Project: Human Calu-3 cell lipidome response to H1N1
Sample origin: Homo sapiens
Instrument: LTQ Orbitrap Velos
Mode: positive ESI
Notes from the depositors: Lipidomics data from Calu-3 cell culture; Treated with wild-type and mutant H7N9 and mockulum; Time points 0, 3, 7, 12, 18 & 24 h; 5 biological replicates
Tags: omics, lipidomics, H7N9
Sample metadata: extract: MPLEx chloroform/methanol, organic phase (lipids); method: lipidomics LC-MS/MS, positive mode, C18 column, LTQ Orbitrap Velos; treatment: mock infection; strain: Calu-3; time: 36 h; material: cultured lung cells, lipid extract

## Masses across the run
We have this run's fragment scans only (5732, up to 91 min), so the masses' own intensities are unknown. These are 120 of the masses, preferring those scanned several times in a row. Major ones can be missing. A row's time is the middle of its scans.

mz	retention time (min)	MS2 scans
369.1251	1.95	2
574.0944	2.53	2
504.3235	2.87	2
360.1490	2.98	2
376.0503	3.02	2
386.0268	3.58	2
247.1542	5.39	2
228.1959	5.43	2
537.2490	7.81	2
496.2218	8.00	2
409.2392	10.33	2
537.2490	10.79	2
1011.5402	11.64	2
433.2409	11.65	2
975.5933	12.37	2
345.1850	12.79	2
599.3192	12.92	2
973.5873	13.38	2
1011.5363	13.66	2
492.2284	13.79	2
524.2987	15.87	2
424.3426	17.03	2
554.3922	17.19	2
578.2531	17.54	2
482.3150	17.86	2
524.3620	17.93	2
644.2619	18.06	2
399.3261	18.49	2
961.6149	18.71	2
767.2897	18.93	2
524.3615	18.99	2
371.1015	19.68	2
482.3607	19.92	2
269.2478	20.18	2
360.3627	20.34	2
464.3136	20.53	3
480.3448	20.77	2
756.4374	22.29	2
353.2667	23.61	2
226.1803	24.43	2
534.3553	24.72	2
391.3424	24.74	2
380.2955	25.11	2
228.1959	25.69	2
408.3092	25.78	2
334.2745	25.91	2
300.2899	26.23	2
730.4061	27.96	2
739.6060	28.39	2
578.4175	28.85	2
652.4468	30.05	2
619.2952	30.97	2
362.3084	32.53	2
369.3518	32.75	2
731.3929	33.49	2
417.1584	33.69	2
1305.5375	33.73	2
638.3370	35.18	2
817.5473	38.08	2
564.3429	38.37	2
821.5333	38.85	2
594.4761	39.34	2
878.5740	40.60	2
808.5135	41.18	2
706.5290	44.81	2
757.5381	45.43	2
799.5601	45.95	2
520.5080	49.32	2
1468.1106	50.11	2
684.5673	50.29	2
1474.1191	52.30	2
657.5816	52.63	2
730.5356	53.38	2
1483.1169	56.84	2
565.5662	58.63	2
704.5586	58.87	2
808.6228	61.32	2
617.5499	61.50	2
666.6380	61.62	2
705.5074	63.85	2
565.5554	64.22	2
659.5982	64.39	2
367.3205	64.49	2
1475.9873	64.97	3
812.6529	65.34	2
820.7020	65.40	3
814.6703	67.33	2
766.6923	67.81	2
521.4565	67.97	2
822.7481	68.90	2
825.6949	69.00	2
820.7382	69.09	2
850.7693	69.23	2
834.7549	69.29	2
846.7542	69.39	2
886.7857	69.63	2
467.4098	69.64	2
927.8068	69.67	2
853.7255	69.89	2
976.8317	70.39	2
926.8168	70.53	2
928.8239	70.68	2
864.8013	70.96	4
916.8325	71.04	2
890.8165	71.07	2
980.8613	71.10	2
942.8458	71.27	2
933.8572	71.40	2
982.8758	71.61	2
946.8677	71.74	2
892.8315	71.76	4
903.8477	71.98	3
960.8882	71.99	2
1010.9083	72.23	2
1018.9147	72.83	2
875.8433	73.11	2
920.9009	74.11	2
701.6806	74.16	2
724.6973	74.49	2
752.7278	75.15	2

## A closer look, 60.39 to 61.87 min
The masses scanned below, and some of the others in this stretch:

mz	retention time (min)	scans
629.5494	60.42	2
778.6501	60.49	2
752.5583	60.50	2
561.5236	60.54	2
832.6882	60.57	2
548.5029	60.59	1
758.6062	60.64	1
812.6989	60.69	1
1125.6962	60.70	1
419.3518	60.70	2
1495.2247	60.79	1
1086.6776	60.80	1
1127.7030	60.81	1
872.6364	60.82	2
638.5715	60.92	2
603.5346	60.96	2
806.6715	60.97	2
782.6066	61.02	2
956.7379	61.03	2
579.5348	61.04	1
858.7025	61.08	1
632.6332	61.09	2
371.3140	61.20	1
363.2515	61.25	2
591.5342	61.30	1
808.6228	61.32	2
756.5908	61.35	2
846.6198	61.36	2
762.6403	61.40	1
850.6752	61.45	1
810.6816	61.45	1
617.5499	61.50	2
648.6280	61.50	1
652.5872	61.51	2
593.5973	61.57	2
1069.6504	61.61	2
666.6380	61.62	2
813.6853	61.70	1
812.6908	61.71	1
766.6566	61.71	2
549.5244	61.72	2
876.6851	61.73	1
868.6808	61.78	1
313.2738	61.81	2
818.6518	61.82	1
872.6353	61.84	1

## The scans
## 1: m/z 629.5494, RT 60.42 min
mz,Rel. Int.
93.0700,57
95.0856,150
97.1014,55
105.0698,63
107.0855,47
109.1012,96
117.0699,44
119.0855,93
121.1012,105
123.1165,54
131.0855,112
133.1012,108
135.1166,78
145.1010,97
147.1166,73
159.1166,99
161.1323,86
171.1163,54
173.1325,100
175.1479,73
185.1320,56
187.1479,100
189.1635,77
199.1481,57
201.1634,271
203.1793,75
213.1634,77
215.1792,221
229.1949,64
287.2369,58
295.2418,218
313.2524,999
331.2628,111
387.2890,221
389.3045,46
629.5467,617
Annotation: Composition C41H73O4+; not identified further. Class: Glycerolipids.
Peaks:
- m/z 629.5467 C41H73O4+ (precursor)
- m/z 389.3045 C25H41O3+
- m/z 387.2890 C25H39O3+
- m/z 331.2628 C22H35O2+
- m/z 313.2524 C22H33O+
- m/z 295.2418 C22H31+
- m/z 287.2369 C20H31O+
- m/z 229.1949 C17H25+
- m/z 215.1792 C16H23+
- m/z 213.1634 C16H21+
- m/z 203.1793 C15H23+
- m/z 201.1634 C15H21+
- m/z 199.1481 C15H19+
- m/z 189.1635 C14H21+
- m/z 187.1479 C14H19+
- m/z 185.1320 C14H17+
- m/z 175.1479 C13H19+
- m/z 173.1325 C13H17+
- m/z 171.1163 C13H15+
- m/z 161.1323 C12H17+
- m/z 159.1166 C12H15+
- m/z 147.1166 C11H15+
- m/z 145.1010 C11H13+
- m/z 135.1166 C10H15+
- m/z 133.1012 C10H13+
- m/z 131.0855 C10H11+
- m/z 123.1165 C9H15+
- m/z 121.1012 C9H13+
- m/z 119.0855 C9H11+
- m/z 117.0699 C9H9+
- m/z 109.1012 C8H13+
- m/z 107.0855 C8H11+
- m/z 105.0698 C8H9+
- m/z 97.1014 C7H13+
- m/z 95.0856 C7H11+
- m/z 93.0700 C7H9+

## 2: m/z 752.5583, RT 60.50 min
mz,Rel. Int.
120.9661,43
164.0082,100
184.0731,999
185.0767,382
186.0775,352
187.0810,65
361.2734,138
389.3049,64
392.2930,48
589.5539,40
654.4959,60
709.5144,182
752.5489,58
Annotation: Best ion formula, uncertain: C43H79NO7P+. A better scan would help confirm this.
Peaks:
- m/z 709.5144 C41H74O7P+ (C2H5N lost)
- m/z 589.5539 C39H73O3+ (C4H6NO4P lost)
- m/z 389.3049 C25H41O3+
- m/z 361.2734 C23H37O3+
- m/z 184.0731 C5H15NO4P+

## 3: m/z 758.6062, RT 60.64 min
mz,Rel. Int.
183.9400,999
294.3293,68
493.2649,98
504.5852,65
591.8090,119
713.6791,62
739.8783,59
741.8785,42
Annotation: Best ion formula, uncertain: C43H85NO7P+. Some main peaks are unassigned, so the spectrum may be mixed.

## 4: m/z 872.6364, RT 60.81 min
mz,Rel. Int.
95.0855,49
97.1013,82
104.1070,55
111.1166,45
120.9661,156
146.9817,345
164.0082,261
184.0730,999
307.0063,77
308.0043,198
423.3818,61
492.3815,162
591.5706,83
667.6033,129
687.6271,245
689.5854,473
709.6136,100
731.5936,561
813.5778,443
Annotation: Likely formula C48H90NO10P ([M+H]+, ion C48H91NO10P+). Class: Glycerophospholipids.
Peaks:
- m/z 731.5936 C42H84O7P+ (C6H7NO3 lost)
- m/z 687.6271 C45H83O4+ (C3H8NO6P lost)
- m/z 667.6033 C45H79O3+
- m/z 591.5706 C39H75O3+
- m/z 492.3815 C26H55NO5P+
- m/z 423.3818 C27H51O3+
- m/z 184.0730 C5H15NO4P+
- m/z 111.1166 C8H15+
- m/z 104.1070 C5H14NO+
- m/z 97.1013 C7H13+
- m/z 95.0855 C7H11+

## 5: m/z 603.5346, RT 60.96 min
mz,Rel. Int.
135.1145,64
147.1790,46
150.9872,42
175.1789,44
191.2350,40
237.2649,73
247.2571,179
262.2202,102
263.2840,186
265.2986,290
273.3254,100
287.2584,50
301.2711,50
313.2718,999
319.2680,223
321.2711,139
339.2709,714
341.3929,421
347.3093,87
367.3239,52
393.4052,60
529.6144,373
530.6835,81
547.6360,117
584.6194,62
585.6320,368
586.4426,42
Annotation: Composition C39H71O4+; not identified further. A better scan would help confirm this.

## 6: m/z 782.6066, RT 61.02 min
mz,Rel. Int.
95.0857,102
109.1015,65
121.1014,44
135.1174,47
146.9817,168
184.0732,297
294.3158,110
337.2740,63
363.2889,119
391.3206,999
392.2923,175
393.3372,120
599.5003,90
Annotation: Composition C45H85NO7P+; not identified further. Class: Glycerophospholipids.
Peaks:
- m/z 393.3372 C25H45O3+
- m/z 392.2923 C20H43NO4P+
- m/z 391.3206 C25H43O3+
- m/z 363.2889 C23H39O3+
- m/z 337.2740 C21H37O3+
- m/z 294.3158 C20H40N+
- m/z 184.0732 C5H15NO4P+
- m/z 135.1174 C10H15+
- m/z 121.1014 C9H13+
- m/z 109.1015 C8H13+
- m/z 95.0857 C7H11+

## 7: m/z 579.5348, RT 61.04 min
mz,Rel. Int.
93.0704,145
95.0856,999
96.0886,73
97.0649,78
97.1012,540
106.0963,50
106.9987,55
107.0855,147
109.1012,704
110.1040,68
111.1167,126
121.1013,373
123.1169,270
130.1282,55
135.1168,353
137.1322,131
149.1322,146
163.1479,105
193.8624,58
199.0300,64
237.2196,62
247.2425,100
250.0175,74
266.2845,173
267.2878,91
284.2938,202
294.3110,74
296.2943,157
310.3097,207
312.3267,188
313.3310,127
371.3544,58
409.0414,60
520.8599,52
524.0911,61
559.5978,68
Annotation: Best ion formula, uncertain: C37H71O4+.
Peaks:
- m/z 247.2425 C18H31+
- m/z 163.1479 C12H19+
- m/z 149.1322 C11H17+
- m/z 137.1322 C10H17+
- m/z 135.1168 C10H15+
- m/z 123.1169 C9H15+
- m/z 121.1013 C9H13+
- m/z 111.1167 C8H15+
- m/z 109.1012 C8H13+
- m/z 107.0855 C8H11+
- m/z 97.1012 C7H13+
- m/z 97.0649 C6H9O+
- m/z 95.0856 C7H11+
- m/z 93.0704 C7H9+

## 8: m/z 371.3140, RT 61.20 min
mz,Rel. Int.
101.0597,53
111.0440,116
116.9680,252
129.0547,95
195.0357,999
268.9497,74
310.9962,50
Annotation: Best ion formula, uncertain: C22H43O4+. The call may need more than this one scan. Some main peaks are unassigned, so the spectrum may be mixed.

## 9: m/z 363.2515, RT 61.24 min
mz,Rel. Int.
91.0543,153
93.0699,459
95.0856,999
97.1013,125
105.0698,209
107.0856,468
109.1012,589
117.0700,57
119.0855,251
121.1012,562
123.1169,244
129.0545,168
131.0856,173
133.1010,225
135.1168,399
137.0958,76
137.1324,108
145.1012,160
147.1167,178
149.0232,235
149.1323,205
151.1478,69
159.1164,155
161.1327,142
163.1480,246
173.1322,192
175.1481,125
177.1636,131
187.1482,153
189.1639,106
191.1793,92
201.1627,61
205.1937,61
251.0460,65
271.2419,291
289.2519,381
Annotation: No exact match. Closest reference: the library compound, CC(CCOC(=O)CCC(=O)O)CCC1(C)C(C)CCC2(C)C1CC(O)C(O)C2(C)O ([M+H-2H2O]+ 407.2792), shifted by -44.0262 (-C2H4O). That gives C22H35O4+. The formula is firmer than the structure.
Peaks:
- m/z 289.2519 C20H33O+ (C2H2O3 lost)
- m/z 271.2419 C20H31+ (C2H4O4 lost)
- m/z 191.1793 C14H23+ (C8H12O4 lost)
- m/z 189.1639 C14H21+ (C8H14O4 lost)
- m/z 187.1482 C14H19+ (C8H16O4 lost)
- m/z 177.1636 C13H21+ (C9H14O4 lost)
- m/z 175.1481 C13H19+ (C9H16O4 lost)
- m/z 173.1322 C13H17+ (C9H18O4 lost)
- m/z 163.1480 C12H19+
- m/z 161.1327 C12H17+
- m/z 159.1164 C12H15+
- m/z 149.1323 C11H17+
- m/z 147.1167 C11H15+
- m/z 145.1012 C11H13+
- m/z 137.1324 C10H17+
- m/z 137.0958 C9H13O+
- m/z 135.1168 C10H15+
- m/z 133.1010 C10H13+
- m/z 123.1169 C9H15+
- m/z 121.1012 C9H13+
- m/z 119.0855 C9H11+
- m/z 109.1012 C8H13+
- m/z 107.0856 C8H11+
- m/z 97.1013 C7H13+
- m/z 95.0856 C7H11+
- m/z 93.0699 C7H9+
- m/z 91.0543 C7H7+

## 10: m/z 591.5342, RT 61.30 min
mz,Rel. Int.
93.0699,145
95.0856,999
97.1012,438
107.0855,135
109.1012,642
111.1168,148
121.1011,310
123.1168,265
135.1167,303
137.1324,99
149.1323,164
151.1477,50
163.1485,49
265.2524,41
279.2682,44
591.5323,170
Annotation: Likely formula C38H72O5 ([M+H-H2O]+, ion C38H71O4+). Class: Glycerolipids.
Peaks:
- m/z 591.5323 C38H71O4+ (precursor)
- m/z 279.2682 C19H35O+
- m/z 265.2524 C18H33O+
- m/z 163.1485 C12H19+
- m/z 151.1477 C11H19+
- m/z 149.1323 C11H17+
- m/z 137.1324 C10H17+
- m/z 135.1167 C10H15+
- m/z 123.1168 C9H15+
- m/z 121.1011 C9H13+
- m/z 111.1168 C8H15+
- m/z 109.1012 C8H13+
- m/z 107.0855 C8H11+
- m/z 97.1012 C7H13+
- m/z 95.0856 C7H11+
- m/z 93.0699 C7H9+

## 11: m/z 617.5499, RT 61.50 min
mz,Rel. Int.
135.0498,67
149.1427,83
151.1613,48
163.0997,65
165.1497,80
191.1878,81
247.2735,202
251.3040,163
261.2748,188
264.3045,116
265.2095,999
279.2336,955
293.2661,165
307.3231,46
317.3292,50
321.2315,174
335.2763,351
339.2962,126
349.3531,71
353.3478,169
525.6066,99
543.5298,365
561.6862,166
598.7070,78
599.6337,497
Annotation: Composition C40H73O4+; not identified further. A better scan would help confirm this.

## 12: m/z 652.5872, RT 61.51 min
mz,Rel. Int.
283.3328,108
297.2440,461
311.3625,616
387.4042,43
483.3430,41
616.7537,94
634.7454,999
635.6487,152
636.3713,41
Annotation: Best ion formula, uncertain: C40H78NO5+.

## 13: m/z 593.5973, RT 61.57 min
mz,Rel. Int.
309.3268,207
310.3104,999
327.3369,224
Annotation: Tentatively CCCCCCCCCCCCCCCCCC(=O)NCCNC(=O)CCCCCCCCCCCCCCCCC or a related isomer (C38H76N2O2, [M+H]+). Class: Fatty Acyls.
Candidates for C38H76N2O2 [M+H]+, with the chance of each:
- CCCCCCCCCCCCCCCCCC(=O)NCCNC(=O)CCCCCCCCCCCCCCCCC (0.48)
- something else (0.52)
Peaks:
- m/z 327.3369 C20H43N2O+
- m/z 310.3104 C20H40NO+
- m/z 309.3268 C20H41N2+

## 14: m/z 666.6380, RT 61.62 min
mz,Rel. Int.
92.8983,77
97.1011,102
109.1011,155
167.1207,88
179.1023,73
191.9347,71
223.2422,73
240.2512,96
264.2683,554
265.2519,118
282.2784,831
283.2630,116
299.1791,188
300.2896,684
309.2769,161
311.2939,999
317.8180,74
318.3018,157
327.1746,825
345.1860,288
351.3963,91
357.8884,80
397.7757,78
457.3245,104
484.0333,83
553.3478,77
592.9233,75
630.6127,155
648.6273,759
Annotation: Likely the lipid Cer 42:1;O3 (C42H83NO4, [M+H]+).
Peaks:
- m/z 648.6273 C42H82NO3+ (H2O lost)
- m/z 311.2939 C20H39O2+
- m/z 300.2896 C18H38NO2+
- m/z 283.2630 C18H35O2+
- m/z 282.2784 C18H36NO+
- m/z 265.2519 C18H33O+
- m/z 264.2683 C18H34N+
- m/z 223.2422 C16H31+
- m/z 109.1011 C8H13+
- m/z 97.1011 C7H13+

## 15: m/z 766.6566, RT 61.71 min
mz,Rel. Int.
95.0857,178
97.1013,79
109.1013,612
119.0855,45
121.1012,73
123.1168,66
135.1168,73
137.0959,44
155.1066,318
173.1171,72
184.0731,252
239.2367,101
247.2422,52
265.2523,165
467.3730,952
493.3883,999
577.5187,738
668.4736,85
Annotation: Best ion formula, uncertain: C46H88NO7+.
Peaks:
- m/z 577.5187 C37H69O4+ (C9H19NO3 lost)
- m/z 493.3883 C30H53O5+
- m/z 467.3730 C28H51O5+
- m/z 265.2523 C18H33O+
- m/z 247.2422 C18H31+
- m/z 239.2367 C16H31O+
- m/z 173.1171 C9H17O3+
- m/z 155.1066 C9H15O2+
- m/z 137.0959 C9H13O+
- m/z 135.1168 C10H15+
- m/z 123.1168 C9H15+
- m/z 121.1012 C9H13+
- m/z 119.0855 C9H11+
- m/z 109.1013 C8H13+
- m/z 97.1013 C7H13+
- m/z 95.0857 C7H11+

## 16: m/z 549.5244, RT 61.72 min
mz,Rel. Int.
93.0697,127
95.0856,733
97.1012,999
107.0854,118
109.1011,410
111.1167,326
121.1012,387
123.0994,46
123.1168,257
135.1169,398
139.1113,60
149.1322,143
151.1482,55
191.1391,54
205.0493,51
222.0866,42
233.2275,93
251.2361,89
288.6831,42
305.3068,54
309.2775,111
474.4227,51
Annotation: Best ion formula, uncertain: C36H69O3+.
Peaks:
- m/z 309.2775 C20H37O2+
- m/z 251.2361 C17H31O+
- m/z 151.1482 C11H19+
- m/z 149.1322 C11H17+
- m/z 139.1113 C9H15O+
- m/z 135.1169 C10H15+
- m/z 123.1168 C9H15+
- m/z 121.1012 C9H13+
- m/z 111.1167 C8H15+
- m/z 109.1011 C8H13+
- m/z 107.0854 C8H11+
- m/z 97.1012 C7H13+
- m/z 95.0856 C7H11+
- m/z 93.0697 C7H9+

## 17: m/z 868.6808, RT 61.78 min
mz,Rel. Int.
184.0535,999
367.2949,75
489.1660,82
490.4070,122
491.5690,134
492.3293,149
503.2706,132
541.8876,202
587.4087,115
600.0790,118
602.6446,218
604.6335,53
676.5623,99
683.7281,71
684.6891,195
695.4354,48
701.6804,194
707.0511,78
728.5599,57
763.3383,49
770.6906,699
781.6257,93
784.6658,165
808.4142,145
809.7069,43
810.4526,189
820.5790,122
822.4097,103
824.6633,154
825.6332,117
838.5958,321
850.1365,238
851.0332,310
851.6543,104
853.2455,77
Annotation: Best ion formula, uncertain: C50H95NO8P+. A better scan would help confirm this.

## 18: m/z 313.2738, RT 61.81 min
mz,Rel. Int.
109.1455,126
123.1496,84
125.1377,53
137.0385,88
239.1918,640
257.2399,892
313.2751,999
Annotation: Composition C19H37O3+; not identified further. A better scan would help confirm this. Some main peaks are unassigned, so the spectrum may be mixed.

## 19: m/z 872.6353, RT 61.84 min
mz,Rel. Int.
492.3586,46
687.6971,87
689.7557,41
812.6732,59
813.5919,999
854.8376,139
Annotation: Best ion formula, uncertain: C48H91NO10P+. A better scan would help confirm this.

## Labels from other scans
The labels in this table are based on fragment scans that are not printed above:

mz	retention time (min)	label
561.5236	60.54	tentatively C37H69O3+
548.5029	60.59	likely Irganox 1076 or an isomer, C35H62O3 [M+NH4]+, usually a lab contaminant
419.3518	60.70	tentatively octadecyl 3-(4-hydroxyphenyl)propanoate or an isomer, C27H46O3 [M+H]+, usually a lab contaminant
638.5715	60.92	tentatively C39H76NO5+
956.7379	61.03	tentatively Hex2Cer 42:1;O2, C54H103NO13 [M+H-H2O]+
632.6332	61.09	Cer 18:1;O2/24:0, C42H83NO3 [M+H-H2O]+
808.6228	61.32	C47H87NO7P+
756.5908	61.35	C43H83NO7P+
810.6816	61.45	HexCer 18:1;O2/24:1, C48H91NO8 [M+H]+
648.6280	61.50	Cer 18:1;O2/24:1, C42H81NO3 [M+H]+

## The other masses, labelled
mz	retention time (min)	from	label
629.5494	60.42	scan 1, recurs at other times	C41H73O4+ (perhaps background, or a peak's tail)
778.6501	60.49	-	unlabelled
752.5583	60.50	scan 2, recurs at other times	tentatively C43H79NO7P+ (perhaps background, or a peak's tail)
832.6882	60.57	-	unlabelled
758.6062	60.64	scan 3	tentatively C43H85NO7P+ (the spectrum may be mixed)
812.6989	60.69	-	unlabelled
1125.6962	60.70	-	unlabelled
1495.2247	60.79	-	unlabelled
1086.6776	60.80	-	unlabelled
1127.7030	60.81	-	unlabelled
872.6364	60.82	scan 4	probably C48H90NO10P [M+H]+
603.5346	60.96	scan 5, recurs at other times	probably C39H71O4+ (perhaps background, or a peak's tail)
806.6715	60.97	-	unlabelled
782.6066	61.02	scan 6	C45H85NO7P+
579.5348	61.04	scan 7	tentatively C37H71O4+
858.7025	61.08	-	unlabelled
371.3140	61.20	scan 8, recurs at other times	tentatively C22H43O4+ (the spectrum may be mixed) (perhaps background, or a peak's tail)
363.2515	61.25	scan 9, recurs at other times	C22H35O4+ (perhaps background, or a peak's tail)
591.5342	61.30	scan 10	probably C38H72O5 [M+H-H2O]+
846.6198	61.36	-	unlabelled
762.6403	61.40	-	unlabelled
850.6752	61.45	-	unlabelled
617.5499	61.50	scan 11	probably C40H73O4+
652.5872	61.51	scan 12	tentatively C40H78NO5+
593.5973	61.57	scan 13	tentatively CCCCCCCCCCCCCCCCCC(=O)NCCNC(=O)CCCCCCCCCCCCCCCCC or an isomer, C38H76N2O2 [M+H]+, usually a lab contaminant
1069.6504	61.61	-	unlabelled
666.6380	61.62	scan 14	likely Cer 42:1;O3, C42H83NO4 [M+H]+
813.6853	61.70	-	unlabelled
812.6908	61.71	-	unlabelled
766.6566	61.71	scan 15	tentatively C46H88NO7+
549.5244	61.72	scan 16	tentatively C36H69O3+
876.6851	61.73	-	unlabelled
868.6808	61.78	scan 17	tentatively C50H95NO8P+
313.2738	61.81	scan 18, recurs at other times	probably C19H37O3+ (the spectrum may be mixed) (perhaps background, or a peak's tail)
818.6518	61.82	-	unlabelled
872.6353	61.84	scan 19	tentatively C48H91NO10P+